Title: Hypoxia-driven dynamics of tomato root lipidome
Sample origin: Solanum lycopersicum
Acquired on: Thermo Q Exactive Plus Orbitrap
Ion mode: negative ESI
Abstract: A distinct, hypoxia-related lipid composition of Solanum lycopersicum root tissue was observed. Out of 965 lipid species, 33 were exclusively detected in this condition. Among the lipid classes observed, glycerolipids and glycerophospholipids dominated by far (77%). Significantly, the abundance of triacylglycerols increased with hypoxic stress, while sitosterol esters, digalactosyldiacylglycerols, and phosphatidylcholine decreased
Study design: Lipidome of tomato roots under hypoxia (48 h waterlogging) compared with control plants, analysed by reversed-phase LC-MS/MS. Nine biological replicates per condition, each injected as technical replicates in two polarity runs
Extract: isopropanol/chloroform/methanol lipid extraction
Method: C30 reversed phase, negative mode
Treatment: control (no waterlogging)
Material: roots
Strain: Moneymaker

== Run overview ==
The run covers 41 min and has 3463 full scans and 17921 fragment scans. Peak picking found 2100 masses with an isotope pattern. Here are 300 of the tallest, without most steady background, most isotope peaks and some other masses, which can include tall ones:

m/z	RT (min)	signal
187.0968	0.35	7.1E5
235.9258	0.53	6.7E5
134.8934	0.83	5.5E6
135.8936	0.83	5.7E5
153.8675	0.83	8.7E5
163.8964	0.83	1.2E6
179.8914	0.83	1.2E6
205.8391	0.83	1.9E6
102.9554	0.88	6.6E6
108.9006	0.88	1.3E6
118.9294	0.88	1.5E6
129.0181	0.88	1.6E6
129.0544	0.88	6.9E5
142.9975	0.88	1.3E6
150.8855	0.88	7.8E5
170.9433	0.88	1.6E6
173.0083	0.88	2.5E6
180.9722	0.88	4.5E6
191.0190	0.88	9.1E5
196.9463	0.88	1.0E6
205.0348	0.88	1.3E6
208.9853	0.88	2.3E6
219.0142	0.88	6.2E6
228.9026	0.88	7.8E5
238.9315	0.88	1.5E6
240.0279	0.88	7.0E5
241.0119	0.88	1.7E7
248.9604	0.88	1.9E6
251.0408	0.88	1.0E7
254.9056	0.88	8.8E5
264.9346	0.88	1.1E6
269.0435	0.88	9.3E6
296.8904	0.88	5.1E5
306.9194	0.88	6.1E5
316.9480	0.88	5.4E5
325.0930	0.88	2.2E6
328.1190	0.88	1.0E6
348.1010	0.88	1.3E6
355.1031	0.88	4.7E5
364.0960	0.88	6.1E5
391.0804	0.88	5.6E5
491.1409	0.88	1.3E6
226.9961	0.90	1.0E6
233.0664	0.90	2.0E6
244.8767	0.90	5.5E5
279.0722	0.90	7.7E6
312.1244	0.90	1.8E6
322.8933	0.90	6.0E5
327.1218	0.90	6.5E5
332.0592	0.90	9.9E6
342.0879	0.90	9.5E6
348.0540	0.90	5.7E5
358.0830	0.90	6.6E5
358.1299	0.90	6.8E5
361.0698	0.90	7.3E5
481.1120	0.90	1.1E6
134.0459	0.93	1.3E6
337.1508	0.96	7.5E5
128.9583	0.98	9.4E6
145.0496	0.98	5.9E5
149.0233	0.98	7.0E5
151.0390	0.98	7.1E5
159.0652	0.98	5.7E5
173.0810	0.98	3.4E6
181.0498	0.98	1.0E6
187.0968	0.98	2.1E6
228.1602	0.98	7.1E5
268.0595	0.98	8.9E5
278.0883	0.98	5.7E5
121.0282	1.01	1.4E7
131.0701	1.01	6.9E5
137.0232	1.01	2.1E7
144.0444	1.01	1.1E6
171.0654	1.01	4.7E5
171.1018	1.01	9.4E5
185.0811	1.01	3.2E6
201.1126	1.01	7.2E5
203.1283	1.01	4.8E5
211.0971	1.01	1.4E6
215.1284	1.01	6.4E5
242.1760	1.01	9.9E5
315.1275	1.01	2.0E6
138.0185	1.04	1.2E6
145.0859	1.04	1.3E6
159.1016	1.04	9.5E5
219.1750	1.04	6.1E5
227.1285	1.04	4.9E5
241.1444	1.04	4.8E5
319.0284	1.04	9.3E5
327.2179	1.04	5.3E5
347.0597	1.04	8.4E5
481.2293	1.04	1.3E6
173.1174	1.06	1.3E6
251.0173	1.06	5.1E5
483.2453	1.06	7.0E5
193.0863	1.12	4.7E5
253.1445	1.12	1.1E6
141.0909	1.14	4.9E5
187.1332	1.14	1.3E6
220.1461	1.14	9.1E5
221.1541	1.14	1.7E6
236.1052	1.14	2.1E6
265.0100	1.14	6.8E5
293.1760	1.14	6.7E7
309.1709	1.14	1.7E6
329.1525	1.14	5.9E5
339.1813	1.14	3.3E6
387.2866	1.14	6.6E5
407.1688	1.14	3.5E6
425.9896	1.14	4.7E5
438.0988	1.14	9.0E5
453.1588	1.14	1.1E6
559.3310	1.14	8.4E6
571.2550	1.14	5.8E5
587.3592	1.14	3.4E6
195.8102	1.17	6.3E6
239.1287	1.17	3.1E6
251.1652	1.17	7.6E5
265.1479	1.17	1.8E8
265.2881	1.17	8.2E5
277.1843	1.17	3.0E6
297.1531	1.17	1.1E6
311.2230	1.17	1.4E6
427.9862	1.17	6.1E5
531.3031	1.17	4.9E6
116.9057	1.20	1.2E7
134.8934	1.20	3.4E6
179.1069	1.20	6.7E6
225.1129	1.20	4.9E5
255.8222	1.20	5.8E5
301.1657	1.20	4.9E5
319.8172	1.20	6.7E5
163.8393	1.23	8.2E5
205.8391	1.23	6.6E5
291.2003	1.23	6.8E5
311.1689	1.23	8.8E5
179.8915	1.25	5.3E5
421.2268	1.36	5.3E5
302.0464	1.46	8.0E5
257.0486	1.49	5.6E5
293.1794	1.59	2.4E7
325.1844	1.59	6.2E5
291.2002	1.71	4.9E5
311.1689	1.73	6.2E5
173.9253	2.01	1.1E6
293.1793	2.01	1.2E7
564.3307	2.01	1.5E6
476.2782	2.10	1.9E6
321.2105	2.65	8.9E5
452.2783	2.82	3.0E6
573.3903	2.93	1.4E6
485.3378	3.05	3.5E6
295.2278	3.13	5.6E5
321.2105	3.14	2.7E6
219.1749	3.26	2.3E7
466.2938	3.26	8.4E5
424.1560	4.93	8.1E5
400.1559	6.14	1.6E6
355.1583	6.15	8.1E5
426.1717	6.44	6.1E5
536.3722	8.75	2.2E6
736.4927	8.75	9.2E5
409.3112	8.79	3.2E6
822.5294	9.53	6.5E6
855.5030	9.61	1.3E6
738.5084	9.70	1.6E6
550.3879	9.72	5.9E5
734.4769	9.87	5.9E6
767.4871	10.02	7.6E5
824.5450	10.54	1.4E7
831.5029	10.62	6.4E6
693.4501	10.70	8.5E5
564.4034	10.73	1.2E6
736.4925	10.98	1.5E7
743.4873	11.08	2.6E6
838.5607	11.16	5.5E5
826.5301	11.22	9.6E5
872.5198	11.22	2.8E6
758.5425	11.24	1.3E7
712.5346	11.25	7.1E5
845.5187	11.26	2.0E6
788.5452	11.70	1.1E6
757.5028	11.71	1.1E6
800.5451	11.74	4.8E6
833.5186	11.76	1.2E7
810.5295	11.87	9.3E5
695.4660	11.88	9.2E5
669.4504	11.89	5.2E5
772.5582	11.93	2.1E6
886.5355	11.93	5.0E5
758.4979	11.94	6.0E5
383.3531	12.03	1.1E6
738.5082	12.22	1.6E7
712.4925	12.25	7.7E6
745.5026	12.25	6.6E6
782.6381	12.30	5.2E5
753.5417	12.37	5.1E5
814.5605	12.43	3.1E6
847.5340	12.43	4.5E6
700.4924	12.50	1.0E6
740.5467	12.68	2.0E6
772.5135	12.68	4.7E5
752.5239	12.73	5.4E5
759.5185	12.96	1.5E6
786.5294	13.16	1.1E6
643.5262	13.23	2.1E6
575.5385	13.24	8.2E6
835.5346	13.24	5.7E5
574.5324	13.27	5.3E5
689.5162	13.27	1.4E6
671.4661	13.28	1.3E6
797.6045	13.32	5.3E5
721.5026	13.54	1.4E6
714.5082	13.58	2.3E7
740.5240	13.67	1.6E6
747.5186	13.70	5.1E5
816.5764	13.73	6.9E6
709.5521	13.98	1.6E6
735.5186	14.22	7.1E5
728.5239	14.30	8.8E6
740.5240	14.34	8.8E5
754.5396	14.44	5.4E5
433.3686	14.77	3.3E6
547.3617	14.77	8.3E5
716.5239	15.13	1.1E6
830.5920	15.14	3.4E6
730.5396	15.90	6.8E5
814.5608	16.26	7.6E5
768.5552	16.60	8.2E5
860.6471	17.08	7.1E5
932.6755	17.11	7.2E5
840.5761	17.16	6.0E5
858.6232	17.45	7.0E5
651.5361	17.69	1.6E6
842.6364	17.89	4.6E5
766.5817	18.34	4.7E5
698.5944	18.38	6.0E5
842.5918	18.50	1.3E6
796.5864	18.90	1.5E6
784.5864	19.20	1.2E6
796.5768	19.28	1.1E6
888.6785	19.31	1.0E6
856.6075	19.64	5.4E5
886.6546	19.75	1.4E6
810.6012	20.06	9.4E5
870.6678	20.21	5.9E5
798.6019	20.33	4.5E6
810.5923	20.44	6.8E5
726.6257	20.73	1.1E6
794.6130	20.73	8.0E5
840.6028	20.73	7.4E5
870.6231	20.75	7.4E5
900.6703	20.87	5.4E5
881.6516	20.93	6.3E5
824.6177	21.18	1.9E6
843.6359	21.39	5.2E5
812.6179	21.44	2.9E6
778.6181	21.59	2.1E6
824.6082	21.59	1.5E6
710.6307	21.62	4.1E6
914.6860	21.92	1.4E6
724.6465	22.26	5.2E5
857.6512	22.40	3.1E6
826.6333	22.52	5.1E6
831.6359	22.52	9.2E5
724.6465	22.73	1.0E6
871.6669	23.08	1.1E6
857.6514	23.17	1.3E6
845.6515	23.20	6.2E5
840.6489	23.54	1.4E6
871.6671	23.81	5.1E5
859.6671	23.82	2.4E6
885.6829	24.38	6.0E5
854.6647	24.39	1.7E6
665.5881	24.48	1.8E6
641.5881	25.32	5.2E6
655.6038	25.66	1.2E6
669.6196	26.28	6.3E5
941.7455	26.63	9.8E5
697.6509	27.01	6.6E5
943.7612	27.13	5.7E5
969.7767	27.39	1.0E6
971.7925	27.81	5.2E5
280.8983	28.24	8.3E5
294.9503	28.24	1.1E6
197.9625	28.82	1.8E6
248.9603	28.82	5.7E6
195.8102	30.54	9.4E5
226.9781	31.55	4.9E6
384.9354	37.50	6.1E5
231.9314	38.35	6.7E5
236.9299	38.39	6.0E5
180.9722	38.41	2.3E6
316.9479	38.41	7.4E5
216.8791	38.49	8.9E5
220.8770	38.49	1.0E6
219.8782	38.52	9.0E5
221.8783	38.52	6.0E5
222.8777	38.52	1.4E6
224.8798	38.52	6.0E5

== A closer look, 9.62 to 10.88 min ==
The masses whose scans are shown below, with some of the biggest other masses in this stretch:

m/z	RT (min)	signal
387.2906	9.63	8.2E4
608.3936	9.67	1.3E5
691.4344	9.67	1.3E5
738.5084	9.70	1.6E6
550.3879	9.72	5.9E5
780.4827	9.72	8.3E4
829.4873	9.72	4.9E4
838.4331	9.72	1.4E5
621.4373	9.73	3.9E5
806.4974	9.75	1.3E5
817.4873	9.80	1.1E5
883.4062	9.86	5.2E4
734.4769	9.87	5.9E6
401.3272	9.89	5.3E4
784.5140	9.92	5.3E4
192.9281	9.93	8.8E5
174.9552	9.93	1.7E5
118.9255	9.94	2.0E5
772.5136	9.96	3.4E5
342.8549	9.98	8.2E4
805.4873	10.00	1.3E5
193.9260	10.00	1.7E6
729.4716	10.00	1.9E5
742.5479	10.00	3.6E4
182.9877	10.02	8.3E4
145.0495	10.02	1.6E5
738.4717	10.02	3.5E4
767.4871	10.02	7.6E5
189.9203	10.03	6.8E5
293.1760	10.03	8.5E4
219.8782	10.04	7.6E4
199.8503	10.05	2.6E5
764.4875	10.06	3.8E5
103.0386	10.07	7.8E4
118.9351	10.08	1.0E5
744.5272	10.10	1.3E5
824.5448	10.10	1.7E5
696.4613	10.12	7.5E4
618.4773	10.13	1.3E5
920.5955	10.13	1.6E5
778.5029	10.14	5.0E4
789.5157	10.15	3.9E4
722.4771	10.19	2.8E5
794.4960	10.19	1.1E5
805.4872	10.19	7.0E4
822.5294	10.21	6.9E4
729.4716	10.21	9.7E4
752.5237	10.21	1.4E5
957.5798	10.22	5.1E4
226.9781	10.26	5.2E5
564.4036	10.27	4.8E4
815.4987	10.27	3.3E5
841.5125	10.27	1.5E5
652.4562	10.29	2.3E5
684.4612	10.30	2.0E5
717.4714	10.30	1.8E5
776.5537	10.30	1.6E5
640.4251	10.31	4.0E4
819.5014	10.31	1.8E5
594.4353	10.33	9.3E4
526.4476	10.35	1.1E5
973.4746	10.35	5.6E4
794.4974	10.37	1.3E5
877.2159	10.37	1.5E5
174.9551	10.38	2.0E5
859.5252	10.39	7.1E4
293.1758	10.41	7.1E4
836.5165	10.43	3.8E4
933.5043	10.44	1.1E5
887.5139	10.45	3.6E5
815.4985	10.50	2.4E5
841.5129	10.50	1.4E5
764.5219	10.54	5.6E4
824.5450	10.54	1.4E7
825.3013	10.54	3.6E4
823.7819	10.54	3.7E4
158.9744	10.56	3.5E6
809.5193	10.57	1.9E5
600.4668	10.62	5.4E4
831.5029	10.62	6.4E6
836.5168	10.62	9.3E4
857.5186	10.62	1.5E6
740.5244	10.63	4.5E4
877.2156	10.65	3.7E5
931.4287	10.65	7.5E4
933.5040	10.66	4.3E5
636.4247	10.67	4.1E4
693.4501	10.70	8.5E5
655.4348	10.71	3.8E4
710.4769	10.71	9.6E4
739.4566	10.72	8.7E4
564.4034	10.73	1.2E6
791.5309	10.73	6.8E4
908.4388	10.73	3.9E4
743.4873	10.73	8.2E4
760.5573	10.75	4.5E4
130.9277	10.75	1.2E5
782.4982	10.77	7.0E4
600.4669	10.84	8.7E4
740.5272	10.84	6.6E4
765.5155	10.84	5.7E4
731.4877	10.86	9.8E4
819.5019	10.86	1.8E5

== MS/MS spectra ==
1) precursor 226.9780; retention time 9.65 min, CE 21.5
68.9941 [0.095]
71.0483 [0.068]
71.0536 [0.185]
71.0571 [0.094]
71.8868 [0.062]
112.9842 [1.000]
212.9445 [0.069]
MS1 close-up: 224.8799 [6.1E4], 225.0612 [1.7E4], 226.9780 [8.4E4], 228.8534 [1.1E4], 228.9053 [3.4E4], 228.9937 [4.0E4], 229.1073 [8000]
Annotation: Reads as inorganic or metal-containing ion. This scan alone may not settle the call.

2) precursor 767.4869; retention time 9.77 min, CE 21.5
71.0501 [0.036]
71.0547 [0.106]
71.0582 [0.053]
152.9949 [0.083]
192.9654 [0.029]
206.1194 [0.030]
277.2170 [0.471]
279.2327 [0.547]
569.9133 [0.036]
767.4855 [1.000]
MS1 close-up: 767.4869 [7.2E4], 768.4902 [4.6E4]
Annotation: PG 18:2_18:3, C42H73O10P, [M-H]-; phosphatidylglycerol (or its isomer BMP) by its class-specific fragments.
Peak formulas, by exact mass:
- m/z 71.0501 C4H7O-
- m/z 152.9949 C3H6O5P-
- m/z 277.2170 C18H29O2-
- m/z 279.2327 C18H31O2-
- m/z 767.4855 C42H72O10P- (precursor)

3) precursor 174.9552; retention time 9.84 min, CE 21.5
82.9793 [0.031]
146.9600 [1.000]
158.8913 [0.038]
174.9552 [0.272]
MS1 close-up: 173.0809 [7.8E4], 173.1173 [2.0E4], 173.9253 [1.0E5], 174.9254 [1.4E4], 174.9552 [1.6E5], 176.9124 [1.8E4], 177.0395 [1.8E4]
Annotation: Reads as inorganic or metal-containing ion. This scan alone may not settle the call.

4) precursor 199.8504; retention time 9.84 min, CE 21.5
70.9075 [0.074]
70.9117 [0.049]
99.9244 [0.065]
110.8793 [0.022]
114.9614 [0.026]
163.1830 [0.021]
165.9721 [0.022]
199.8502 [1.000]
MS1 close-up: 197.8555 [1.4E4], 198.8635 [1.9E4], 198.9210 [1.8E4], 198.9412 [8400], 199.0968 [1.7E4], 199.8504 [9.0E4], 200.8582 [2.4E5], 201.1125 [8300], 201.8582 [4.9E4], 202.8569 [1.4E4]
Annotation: Reads as inorganic or metal-containing ion. This scan alone may not settle the call.

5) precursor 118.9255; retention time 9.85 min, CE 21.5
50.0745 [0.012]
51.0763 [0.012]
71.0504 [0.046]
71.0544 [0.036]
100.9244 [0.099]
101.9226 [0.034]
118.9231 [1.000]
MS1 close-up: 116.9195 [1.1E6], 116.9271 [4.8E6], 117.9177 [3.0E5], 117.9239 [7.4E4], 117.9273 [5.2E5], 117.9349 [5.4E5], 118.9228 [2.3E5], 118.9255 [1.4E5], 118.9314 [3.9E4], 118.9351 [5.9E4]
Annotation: Reads as inorganic or metal-containing ion. The spectrum may be mixed.

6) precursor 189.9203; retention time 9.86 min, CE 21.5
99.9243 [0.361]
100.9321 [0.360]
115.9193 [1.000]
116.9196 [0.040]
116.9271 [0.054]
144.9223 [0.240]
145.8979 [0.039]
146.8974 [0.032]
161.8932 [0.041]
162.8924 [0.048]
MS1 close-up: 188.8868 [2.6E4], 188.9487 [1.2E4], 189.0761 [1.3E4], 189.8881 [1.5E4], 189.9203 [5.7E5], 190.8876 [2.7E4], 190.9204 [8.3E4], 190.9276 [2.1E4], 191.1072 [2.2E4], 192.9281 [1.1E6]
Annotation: Reads as inorganic or metal-containing ion.

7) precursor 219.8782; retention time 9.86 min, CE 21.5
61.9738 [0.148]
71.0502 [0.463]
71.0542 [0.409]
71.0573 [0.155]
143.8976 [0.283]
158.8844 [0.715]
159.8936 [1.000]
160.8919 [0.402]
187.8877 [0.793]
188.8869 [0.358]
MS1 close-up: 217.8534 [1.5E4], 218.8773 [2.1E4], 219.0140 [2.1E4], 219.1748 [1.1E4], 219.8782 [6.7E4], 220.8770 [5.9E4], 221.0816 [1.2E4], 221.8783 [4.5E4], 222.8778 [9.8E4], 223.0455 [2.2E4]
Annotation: Reads as inorganic or metal-containing ion.

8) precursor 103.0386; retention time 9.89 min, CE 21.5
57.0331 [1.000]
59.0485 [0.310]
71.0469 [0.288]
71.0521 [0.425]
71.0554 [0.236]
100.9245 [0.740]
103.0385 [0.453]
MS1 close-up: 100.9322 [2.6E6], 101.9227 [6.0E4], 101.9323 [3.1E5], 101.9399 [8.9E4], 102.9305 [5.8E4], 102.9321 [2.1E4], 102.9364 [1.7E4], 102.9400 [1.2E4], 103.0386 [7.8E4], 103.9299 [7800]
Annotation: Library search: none. Formula: undetermined. Mass differences fit CO2 to 59.0485, CH2O2 to 57.0331. The spectrum may be mixed.

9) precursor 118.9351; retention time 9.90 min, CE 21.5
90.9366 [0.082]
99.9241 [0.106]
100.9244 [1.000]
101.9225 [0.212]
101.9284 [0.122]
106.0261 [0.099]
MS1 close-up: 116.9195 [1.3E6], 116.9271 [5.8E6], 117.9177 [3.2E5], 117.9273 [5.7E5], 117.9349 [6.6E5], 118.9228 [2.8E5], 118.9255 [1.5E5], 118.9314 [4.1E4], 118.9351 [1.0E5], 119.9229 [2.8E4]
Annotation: Reads as inorganic or metal-containing ion. The spectrum may be mixed.

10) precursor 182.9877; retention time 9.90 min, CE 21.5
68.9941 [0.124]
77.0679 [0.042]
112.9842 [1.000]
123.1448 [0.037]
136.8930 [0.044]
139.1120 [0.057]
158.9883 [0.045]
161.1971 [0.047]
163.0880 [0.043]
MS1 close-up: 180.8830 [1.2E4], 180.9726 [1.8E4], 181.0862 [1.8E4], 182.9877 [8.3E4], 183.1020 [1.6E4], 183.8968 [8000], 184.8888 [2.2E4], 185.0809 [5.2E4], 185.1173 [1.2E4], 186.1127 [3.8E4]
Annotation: Reads as inorganic or metal-containing ion.

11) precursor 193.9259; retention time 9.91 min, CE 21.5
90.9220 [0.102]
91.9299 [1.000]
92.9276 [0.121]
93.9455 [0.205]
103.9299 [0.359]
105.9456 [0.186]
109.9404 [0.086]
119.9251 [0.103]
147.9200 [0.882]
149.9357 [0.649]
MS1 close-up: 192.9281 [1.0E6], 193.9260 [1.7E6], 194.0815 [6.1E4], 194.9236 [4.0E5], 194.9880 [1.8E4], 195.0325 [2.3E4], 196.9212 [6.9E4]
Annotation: Reads as inorganic or metal-containing ion.

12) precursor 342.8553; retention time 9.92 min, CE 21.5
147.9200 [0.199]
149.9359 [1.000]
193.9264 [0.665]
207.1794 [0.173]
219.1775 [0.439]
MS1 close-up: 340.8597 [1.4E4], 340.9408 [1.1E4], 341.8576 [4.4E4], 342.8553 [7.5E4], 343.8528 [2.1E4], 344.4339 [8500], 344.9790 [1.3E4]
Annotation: Reads as inorganic or metal-containing ion.

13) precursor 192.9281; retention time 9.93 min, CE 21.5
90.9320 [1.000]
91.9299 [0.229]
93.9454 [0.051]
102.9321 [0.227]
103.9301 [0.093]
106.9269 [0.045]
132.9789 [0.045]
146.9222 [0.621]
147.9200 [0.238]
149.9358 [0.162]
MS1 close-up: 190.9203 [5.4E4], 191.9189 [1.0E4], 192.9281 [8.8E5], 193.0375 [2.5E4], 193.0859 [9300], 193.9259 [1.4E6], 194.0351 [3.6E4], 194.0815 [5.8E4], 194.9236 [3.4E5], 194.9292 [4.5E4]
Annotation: Reads as inorganic or metal-containing ion.

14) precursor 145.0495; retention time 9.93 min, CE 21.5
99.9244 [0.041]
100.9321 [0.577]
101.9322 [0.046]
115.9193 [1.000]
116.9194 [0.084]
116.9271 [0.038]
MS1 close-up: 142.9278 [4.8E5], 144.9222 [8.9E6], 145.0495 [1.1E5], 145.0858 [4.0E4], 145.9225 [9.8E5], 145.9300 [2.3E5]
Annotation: Reads as inorganic or metal-containing ion. The spectrum may be mixed.

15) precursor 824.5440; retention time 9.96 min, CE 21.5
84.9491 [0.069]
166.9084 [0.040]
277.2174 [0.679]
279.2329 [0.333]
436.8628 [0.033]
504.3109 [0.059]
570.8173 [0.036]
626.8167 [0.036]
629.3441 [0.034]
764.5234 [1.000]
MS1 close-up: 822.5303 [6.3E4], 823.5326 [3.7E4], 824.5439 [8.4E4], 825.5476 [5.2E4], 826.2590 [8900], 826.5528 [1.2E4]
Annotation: Fragments are those of a phosphatidylcholine. Mass fits PC 18:2_18:3, C44H78NO8P, as [M+HCOO]-.
Peak formulas, by exact mass:
- m/z 277.2174 C18H29O2-
- m/z 279.2329 C18H31O2-
- m/z 764.5234 C43H75NO8P-

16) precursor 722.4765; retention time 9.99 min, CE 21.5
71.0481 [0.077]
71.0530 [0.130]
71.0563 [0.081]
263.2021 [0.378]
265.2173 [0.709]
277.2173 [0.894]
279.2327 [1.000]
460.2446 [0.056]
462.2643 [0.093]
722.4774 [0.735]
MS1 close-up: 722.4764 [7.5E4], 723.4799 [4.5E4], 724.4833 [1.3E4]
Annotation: C40H69NO8P-; most likely C40H70NO8P as [M-H]-. No structure assigned. Likely class: Glycerophospholipids.
Peak formulas, by exact mass:
- m/z 263.2021 C17H27O2-
- m/z 265.2173 C17H29O2-
- m/z 277.2173 C18H29O2-
- m/z 279.2327 C18H31O2-
- m/z 722.4774 C40H69NO8P- (precursor)

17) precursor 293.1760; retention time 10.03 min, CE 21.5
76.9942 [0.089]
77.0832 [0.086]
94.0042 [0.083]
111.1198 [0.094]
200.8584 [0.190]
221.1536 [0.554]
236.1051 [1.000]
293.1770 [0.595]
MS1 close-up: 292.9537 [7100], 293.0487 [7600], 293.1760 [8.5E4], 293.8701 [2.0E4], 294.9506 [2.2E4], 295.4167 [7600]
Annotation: Ion formula C17H25O4-; adduct and structure open.
Peak formulas, by exact mass:
- m/z 236.1051 C13H16O4-•
- m/z 293.1770 C17H25O4- (precursor)

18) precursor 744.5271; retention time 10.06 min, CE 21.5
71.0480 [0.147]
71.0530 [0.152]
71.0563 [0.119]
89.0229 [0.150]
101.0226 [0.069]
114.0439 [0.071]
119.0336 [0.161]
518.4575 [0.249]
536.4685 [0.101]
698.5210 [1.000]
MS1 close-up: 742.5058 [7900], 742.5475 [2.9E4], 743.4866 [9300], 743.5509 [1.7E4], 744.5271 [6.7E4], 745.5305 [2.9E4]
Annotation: Ion formula C40H74NO11-; adduct and structure open. Likely class: Sphingolipids.
Peak formulas, by exact mass:
- m/z 518.4575 C33H60NO3-
- m/z 536.4685 C33H62NO4-
- m/z 698.5210 C39H72NO9-

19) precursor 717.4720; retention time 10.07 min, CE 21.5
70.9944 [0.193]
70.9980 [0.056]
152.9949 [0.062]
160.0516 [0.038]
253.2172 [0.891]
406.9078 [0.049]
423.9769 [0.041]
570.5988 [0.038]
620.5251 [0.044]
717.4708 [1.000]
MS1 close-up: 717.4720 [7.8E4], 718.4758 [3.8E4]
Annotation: Fragments are those of a phosphatidylglycerol (or its isomer BMP). Mass fits PG 16:1_16:1, C38H71O10P, as [M-H]-.
Peak formulas, by exact mass:
- m/z 152.9949 C3H6O5P-
- m/z 253.2172 C16H29O2-
- m/z 717.4708 C38H70O10P- (precursor)

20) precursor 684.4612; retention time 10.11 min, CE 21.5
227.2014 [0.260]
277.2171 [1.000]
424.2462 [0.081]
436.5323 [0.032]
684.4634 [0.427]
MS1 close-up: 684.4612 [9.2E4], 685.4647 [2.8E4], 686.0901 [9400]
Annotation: C37H67NO8P-; most likely C37H68NO8P as [M-H]-. No structure assigned. Likely class: Glycerophospholipids.
Peak formulas, by exact mass:
- m/z 227.2014 C14H27O2-
- m/z 277.2171 C18H29O2-
- m/z 424.2462 C19H39NO7P-
- m/z 684.4634 C37H67NO8P- (precursor)

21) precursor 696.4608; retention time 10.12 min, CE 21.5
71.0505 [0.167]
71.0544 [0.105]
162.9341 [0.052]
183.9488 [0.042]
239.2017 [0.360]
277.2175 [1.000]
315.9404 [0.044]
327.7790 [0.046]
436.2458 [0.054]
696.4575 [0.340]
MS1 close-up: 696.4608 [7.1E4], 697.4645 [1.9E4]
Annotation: Best ion formula, uncertain: C38H67NO8P-.
Peak formulas, by exact mass:
- m/z 71.0505 C4H7O-
- m/z 239.2017 C15H27O2-
- m/z 277.2175 C18H29O2-
- m/z 436.2458 C20H39NO7P-
- m/z 696.4575 C38H67NO8P- (precursor)

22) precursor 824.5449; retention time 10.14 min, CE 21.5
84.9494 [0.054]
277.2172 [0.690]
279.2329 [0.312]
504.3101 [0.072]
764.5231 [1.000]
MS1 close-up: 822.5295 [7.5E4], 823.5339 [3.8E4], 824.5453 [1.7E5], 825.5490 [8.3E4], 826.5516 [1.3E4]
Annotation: PC 18:2_18:3, C44H78NO8P, [M+HCOO]-; phosphatidylcholine by its class-specific fragments.
Peak formulas, by exact mass:
- m/z 277.2172 C18H29O2-
- m/z 279.2329 C18H31O2-
- m/z 504.3101 C25H47NO7P-
- m/z 764.5231 C43H75NO8P-

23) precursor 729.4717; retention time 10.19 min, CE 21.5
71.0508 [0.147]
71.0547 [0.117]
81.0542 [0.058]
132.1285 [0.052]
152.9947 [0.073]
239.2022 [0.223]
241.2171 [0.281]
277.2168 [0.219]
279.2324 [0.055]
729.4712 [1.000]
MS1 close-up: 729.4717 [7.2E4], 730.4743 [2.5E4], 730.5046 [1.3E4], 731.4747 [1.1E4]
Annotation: The fragments point to phosphatidylglycerol (or its isomer BMP): PG 15:0_18:3, C39H71O10P, [M-H]-.
Peak formulas, by exact mass:
- m/z 71.0508 C4H7O-
- m/z 239.2022 C15H27O2-
- m/z 241.2171 C15H29O2-
- m/z 277.2168 C18H29O2-
- m/z 279.2324 C18H31O2-
- m/z 729.4712 C39H70O10P- (precursor)

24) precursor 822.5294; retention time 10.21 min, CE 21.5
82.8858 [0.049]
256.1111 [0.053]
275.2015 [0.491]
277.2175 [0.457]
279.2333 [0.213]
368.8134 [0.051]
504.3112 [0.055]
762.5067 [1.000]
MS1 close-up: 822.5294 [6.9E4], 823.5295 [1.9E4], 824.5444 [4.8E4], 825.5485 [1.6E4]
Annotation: PC 36:6, C44H76NO8P, [M+HCOO]-; phosphatidylcholine by its class-specific fragments.
Peak formulas, by exact mass:
- m/z 256.1111 C12H19NO3P-
- m/z 275.2015 C18H27O2-
- m/z 277.2175 C18H29O2-
- m/z 279.2333 C18H31O2-
- m/z 762.5067 C43H73NO8P-

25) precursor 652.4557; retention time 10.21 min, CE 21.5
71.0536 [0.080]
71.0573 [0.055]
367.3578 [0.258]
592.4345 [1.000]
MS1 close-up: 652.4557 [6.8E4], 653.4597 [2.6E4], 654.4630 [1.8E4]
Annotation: lysophosphatidylcholine; LPC 24:0; C32H66NO7P; [M+HCOO]-.
Peak formulas, by exact mass:
- m/z 367.3578 C24H47O2-
- m/z 592.4345 C31H63NO7P-

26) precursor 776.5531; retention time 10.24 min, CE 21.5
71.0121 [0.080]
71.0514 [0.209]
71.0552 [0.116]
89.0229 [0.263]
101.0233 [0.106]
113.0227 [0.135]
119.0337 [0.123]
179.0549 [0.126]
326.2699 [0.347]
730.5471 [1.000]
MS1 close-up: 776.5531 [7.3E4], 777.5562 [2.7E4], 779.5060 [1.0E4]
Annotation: Ion formula C41H78NO12-; adduct and structure open.
Peak formulas, by exact mass:
- m/z 326.2699 C19H36NO3-
- m/z 730.5471 C40H76NO10-

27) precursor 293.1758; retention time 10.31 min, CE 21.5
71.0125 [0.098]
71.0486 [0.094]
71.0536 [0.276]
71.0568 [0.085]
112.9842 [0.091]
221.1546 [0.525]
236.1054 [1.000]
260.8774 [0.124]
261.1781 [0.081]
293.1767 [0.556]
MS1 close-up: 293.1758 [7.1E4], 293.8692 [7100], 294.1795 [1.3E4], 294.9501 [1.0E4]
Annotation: Ion formula C17H25O4-; adduct and structure open.
Peak formulas, by exact mass:
- m/z 221.1546 C14H21O2-
- m/z 236.1054 C13H16O4-•
- m/z 293.1767 C17H25O4- (precursor)

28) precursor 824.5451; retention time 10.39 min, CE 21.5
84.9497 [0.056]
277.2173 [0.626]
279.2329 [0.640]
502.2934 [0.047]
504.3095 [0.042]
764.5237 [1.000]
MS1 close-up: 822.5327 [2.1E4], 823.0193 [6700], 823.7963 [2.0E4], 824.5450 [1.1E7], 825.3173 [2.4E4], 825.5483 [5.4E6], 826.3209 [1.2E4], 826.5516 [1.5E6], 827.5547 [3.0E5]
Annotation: [M+HCOO]- of PC 18:2_18:3, C44H78NO8P (rule-based lipid annotation).
Peak formulas, by exact mass:
- m/z 277.2173 C18H29O2-
- m/z 279.2329 C18H31O2-
- m/z 502.2934 C25H45NO7P-
- m/z 504.3095 C25H47NO7P-
- m/z 764.5237 C43H75NO8P-

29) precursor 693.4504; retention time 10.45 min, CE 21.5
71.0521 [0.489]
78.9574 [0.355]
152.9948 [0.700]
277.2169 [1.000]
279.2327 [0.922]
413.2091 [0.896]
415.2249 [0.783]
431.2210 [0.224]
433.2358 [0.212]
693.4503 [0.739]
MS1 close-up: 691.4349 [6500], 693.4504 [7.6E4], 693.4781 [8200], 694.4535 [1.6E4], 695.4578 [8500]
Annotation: Level 3: PA 18:2_18:3 | C39H67O8P | [M-H]-.
Peak formulas, by exact mass:
- m/z 152.9948 C3H6O5P-
- m/z 277.2169 C18H29O2-
- m/z 279.2327 C18H31O2-
- m/z 413.2091 C21H34O6P-
- m/z 415.2249 C21H36O6P-
- m/z 431.2210 C21H36O7P-
- m/z 433.2358 C21H38O7P-
- m/z 693.4503 C39H66O8P- (precursor)

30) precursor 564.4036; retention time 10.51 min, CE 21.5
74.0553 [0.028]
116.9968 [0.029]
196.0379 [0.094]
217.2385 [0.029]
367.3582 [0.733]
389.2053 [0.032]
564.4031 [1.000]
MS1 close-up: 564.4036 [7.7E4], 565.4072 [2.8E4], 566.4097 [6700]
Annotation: lysophosphatidylethanolamine; LPE 24:0; C29H60NO7P; [M-H]-.
Peak formulas, by exact mass:
- m/z 196.0379 C5H11NO5P-
- m/z 367.3582 C24H47O2-
- m/z 564.4031 C29H59NO7P- (precursor)

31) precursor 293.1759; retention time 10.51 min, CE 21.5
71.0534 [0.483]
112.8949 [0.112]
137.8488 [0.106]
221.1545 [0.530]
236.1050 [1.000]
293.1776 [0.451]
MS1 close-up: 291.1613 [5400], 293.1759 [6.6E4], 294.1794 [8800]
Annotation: Ion formula C17H25O4-; adduct and structure open.
Peak formulas, by exact mass:
- m/z 221.1545 C14H21O2-
- m/z 236.1050 C13H16O4-•
- m/z 293.1776 C17H25O4- (precursor)

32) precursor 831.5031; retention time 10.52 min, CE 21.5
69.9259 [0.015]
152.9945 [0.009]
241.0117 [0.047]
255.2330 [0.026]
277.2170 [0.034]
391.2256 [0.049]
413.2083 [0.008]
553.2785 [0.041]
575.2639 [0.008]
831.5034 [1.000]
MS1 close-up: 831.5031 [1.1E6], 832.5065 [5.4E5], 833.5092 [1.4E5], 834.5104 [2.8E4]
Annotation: [M-H]- of PI 16:0_18:3, C43H77O13P (rule-based lipid annotation).
Peak formulas, by exact mass:
- m/z 241.0117 C6H10O8P-
- m/z 255.2330 C16H31O2-
- m/z 277.2170 C18H29O2-
- m/z 391.2256 C19H36O6P-
- m/z 553.2785 C25H46O11P-
- m/z 575.2639 C27H44O11P-
- m/z 831.5034 C43H76O13P- (precursor)

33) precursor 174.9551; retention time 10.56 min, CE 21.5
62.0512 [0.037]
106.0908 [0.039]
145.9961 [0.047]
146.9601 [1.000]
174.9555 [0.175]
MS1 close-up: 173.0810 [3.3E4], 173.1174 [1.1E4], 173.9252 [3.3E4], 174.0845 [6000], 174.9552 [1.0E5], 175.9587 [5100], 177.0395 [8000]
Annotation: Reads as inorganic or metal-containing ion.

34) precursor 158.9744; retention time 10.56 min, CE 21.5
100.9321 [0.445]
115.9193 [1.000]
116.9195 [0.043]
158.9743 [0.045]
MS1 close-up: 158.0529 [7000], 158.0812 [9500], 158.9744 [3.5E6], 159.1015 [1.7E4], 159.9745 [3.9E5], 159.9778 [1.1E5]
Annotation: Reads as inorganic or metal-containing ion.

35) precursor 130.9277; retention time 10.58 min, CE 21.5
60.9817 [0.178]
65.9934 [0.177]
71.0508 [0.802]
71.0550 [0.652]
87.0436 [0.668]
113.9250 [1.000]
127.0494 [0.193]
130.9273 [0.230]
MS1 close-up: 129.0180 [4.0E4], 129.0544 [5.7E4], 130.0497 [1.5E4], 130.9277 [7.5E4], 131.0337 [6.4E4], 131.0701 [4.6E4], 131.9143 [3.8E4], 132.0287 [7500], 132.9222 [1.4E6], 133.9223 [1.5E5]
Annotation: Reads as inorganic or metal-containing ion. This scan alone may not settle the call. The spectrum may be mixed.

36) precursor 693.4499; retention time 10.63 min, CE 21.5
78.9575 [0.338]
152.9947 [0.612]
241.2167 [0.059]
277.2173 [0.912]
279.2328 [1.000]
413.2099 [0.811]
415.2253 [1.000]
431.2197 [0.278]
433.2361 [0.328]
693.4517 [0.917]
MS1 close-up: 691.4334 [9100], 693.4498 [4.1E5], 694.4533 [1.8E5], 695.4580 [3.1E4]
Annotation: [M-H]- of PA 18:2_18:3, C39H67O8P (rule-based lipid annotation).
Peak formulas, by exact mass:
- m/z 241.2167 C15H29O2-
- m/z 277.2173 C18H29O2-
- m/z 279.2328 C18H31O2-
- m/z 413.2099 C21H34O6P-
- m/z 415.2253 C21H36O6P-
- m/z 431.2197 C21H36O7P-
- m/z 433.2361 C21H38O7P-
- m/z 693.4517 C39H66O8P- (precursor)

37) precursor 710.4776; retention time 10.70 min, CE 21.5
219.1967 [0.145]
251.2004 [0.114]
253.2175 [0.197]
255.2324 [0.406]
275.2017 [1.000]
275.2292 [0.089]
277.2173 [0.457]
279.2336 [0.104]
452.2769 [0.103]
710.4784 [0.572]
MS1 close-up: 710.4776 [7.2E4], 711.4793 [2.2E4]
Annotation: C39H69NO8P-; most likely C39H70NO8P as [M-H]-. No structure assigned. Likely class: Glycerophospholipids.
Peak formulas, by exact mass:
- m/z 219.1967 C12H27O3-
- m/z 253.2175 C16H29O2-
- m/z 255.2324 C16H31O2-
- m/z 275.2017 C18H27O2-
- m/z 277.2173 C18H29O2-
- m/z 279.2336 C18H31O2-
- m/z 452.2769 C21H43NO7P-
- m/z 710.4784 C39H69NO8P- (precursor)

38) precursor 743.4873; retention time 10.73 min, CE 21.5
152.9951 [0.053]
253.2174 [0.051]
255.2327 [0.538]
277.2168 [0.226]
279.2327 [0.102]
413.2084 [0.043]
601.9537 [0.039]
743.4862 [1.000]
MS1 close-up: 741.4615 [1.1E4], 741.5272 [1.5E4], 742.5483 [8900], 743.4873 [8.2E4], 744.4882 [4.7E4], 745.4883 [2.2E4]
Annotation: PG 16:0_18:3, C40H73O10P, [M-H]-; phosphatidylglycerol (or its isomer BMP) by its class-specific fragments.
Peak formulas, by exact mass:
- m/z 152.9951 C3H6O5P-
- m/z 253.2174 C16H29O2-
- m/z 255.2327 C16H31O2-
- m/z 277.2168 C18H29O2-
- m/z 279.2327 C18H31O2-
- m/z 743.4862 C40H72O10P- (precursor)

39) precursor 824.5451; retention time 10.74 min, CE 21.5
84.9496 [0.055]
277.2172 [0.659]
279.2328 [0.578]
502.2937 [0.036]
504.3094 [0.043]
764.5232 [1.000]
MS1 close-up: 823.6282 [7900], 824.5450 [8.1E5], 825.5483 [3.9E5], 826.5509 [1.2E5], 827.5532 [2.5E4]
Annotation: PC 18:2_18:3, C44H78NO8P, [M+HCOO]-; phosphatidylcholine by its class-specific fragments.
Peak formulas, by exact mass:
- m/z 277.2172 C18H29O2-
- m/z 279.2328 C18H31O2-
- m/z 504.3094 C25H47NO7P-
- m/z 764.5232 C43H75NO8P-

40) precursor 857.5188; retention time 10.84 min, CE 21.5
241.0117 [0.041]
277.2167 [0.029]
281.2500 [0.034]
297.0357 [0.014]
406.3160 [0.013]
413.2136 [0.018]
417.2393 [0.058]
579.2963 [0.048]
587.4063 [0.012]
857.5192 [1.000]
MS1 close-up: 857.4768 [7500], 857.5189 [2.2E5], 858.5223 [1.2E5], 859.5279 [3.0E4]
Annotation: phosphatidylinositol; PI 18:1_18:3; C45H79O13P; [M-H]-. Double-bond positions are not determined.
Peak formulas, by exact mass:
- m/z 241.0117 C6H10O8P-
- m/z 277.2167 C18H29O2-
- m/z 587.4063 C32H60O7P-
- m/z 857.5192 C45H78O13P- (precursor)

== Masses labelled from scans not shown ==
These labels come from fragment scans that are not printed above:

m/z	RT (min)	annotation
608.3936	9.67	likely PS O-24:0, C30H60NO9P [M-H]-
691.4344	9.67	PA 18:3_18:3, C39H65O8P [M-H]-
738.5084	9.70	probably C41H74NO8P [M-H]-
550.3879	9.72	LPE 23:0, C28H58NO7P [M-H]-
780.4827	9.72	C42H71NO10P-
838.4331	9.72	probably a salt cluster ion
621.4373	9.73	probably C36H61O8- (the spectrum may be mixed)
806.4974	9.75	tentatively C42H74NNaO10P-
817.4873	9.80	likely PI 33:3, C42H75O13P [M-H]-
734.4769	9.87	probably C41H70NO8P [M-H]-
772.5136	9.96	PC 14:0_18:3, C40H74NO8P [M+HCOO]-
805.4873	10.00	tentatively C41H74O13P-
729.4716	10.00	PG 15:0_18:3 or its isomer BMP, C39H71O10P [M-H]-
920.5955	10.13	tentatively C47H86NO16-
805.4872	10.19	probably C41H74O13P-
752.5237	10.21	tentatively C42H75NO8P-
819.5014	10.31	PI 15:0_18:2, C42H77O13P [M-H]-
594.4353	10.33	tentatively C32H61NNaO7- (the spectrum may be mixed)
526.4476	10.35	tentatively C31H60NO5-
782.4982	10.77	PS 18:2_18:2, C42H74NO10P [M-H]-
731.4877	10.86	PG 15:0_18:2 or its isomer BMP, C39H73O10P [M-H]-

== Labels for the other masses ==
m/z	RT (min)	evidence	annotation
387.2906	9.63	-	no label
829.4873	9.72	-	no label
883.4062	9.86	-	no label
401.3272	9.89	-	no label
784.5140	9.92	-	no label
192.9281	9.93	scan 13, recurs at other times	probably an inorganic or metal-containing ion (perhaps background, or a peak's tail)
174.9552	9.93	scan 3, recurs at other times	probably an inorganic or metal-containing ion (perhaps background, or a peak's tail)
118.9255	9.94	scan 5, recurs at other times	probably an inorganic or metal-containing ion (perhaps background, or a peak's tail)
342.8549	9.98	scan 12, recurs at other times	probably an inorganic or metal-containing ion (perhaps background, or a peak's tail)
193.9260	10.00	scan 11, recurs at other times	probably an inorganic or metal-containing ion (perhaps background, or a peak's tail)
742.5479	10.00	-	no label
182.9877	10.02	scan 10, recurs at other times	probably an inorganic or metal-containing ion (perhaps background, or a peak's tail)
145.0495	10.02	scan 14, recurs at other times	probably an inorganic or metal-containing ion (perhaps background, or a peak's tail)
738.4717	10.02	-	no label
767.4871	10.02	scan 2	PG 18:2_18:3 or its isomer BMP, C42H73O10P [M-H]-
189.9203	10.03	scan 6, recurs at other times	probably an inorganic or metal-containing ion (perhaps background, or a peak's tail)
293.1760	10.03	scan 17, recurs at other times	C17H25O4- (perhaps background, or a peak's tail)
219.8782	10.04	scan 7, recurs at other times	probably an inorganic or metal-containing ion (perhaps background, or a peak's tail)
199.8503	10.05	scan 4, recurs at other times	probably an inorganic or metal-containing ion (perhaps background, or a peak's tail)
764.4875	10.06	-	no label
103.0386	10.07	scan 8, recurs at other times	no label (perhaps background, or a peak's tail)
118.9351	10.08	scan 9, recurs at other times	probably an inorganic or metal-containing ion (perhaps background, or a peak's tail)
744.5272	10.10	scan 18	C40H74NO11-
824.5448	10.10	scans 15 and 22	PC 18:2_18:3, C44H78NO8P [M+HCOO]-
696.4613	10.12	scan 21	tentatively C38H67NO8P-
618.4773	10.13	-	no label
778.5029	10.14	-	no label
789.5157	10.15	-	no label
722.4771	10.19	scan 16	probably C40H70NO8P [M-H]-
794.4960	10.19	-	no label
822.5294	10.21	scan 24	PC 36:6, C44H76NO8P [M+HCOO]-
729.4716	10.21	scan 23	PG 15:0_18:3 or its isomer BMP, C39H71O10P [M-H]-
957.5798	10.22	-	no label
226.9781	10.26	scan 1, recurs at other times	probably an inorganic or metal-containing ion (perhaps background, or a peak's tail)
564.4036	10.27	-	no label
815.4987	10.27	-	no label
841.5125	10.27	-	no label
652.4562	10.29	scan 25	LPC 24:0, C32H66NO7P [M+HCOO]-
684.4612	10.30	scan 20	probably C37H68NO8P [M-H]-
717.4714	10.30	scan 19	PG 16:1_16:1 or its isomer BMP, C38H71O10P [M-H]-
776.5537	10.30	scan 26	C41H78NO12-
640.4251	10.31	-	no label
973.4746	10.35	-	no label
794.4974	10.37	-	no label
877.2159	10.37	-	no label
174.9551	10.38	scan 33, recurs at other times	probably an inorganic or metal-containing ion (perhaps background, or a peak's tail)
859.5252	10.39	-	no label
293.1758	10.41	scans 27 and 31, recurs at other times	C17H25O4- (perhaps background, or a peak's tail)
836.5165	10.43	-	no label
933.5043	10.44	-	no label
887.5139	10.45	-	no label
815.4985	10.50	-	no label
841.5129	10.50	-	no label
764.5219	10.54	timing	probably an in-source fragment of the molecule that gives 824.5450 (PC 18:2_18:3)
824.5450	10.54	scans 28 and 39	PC 18:2_18:3, C44H78NO8P [M+HCOO]-
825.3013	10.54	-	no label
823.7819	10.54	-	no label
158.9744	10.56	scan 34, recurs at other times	probably an inorganic or metal-containing ion (perhaps background, or a peak's tail)
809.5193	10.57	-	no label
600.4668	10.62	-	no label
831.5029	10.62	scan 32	PI 16:0_18:3, C43H77O13P [M-H]-
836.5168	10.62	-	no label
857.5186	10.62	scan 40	PI 18:1_18:3, C45H79O13P [M-H]-
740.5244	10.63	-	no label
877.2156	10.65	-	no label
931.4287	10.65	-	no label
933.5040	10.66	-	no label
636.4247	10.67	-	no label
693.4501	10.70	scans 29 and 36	PA 18:2_18:3, C39H67O8P [M-H]-
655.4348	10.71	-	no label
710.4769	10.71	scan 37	probably C39H70NO8P [M-H]-
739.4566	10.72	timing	probably [M+HCOO]- of the molecule that gives 693.4501 (PA 18:2_18:3)
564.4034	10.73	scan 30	LPE 24:0, C29H60NO7P [M-H]-
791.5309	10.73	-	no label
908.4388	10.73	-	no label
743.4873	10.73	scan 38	PG 16:0_18:3 or its isomer BMP, C40H73O10P [M-H]-
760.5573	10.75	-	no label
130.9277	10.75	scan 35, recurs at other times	probably an inorganic or metal-containing ion (perhaps background, or a peak's tail)
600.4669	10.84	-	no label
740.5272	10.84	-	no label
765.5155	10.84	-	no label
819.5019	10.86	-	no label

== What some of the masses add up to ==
- At 10.54 min, 2 masses probably come from one molecule, PC 18:2_18:3 (C44H78NO8P): 824.5450 [M+HCOO]- and 764.5219 fragment.
- At 10.70 min, 2 masses probably come from one molecule, PA 18:2_18:3 (C39H67O8P): 693.4501 [M-H]- and 739.4566 [M+HCOO]-.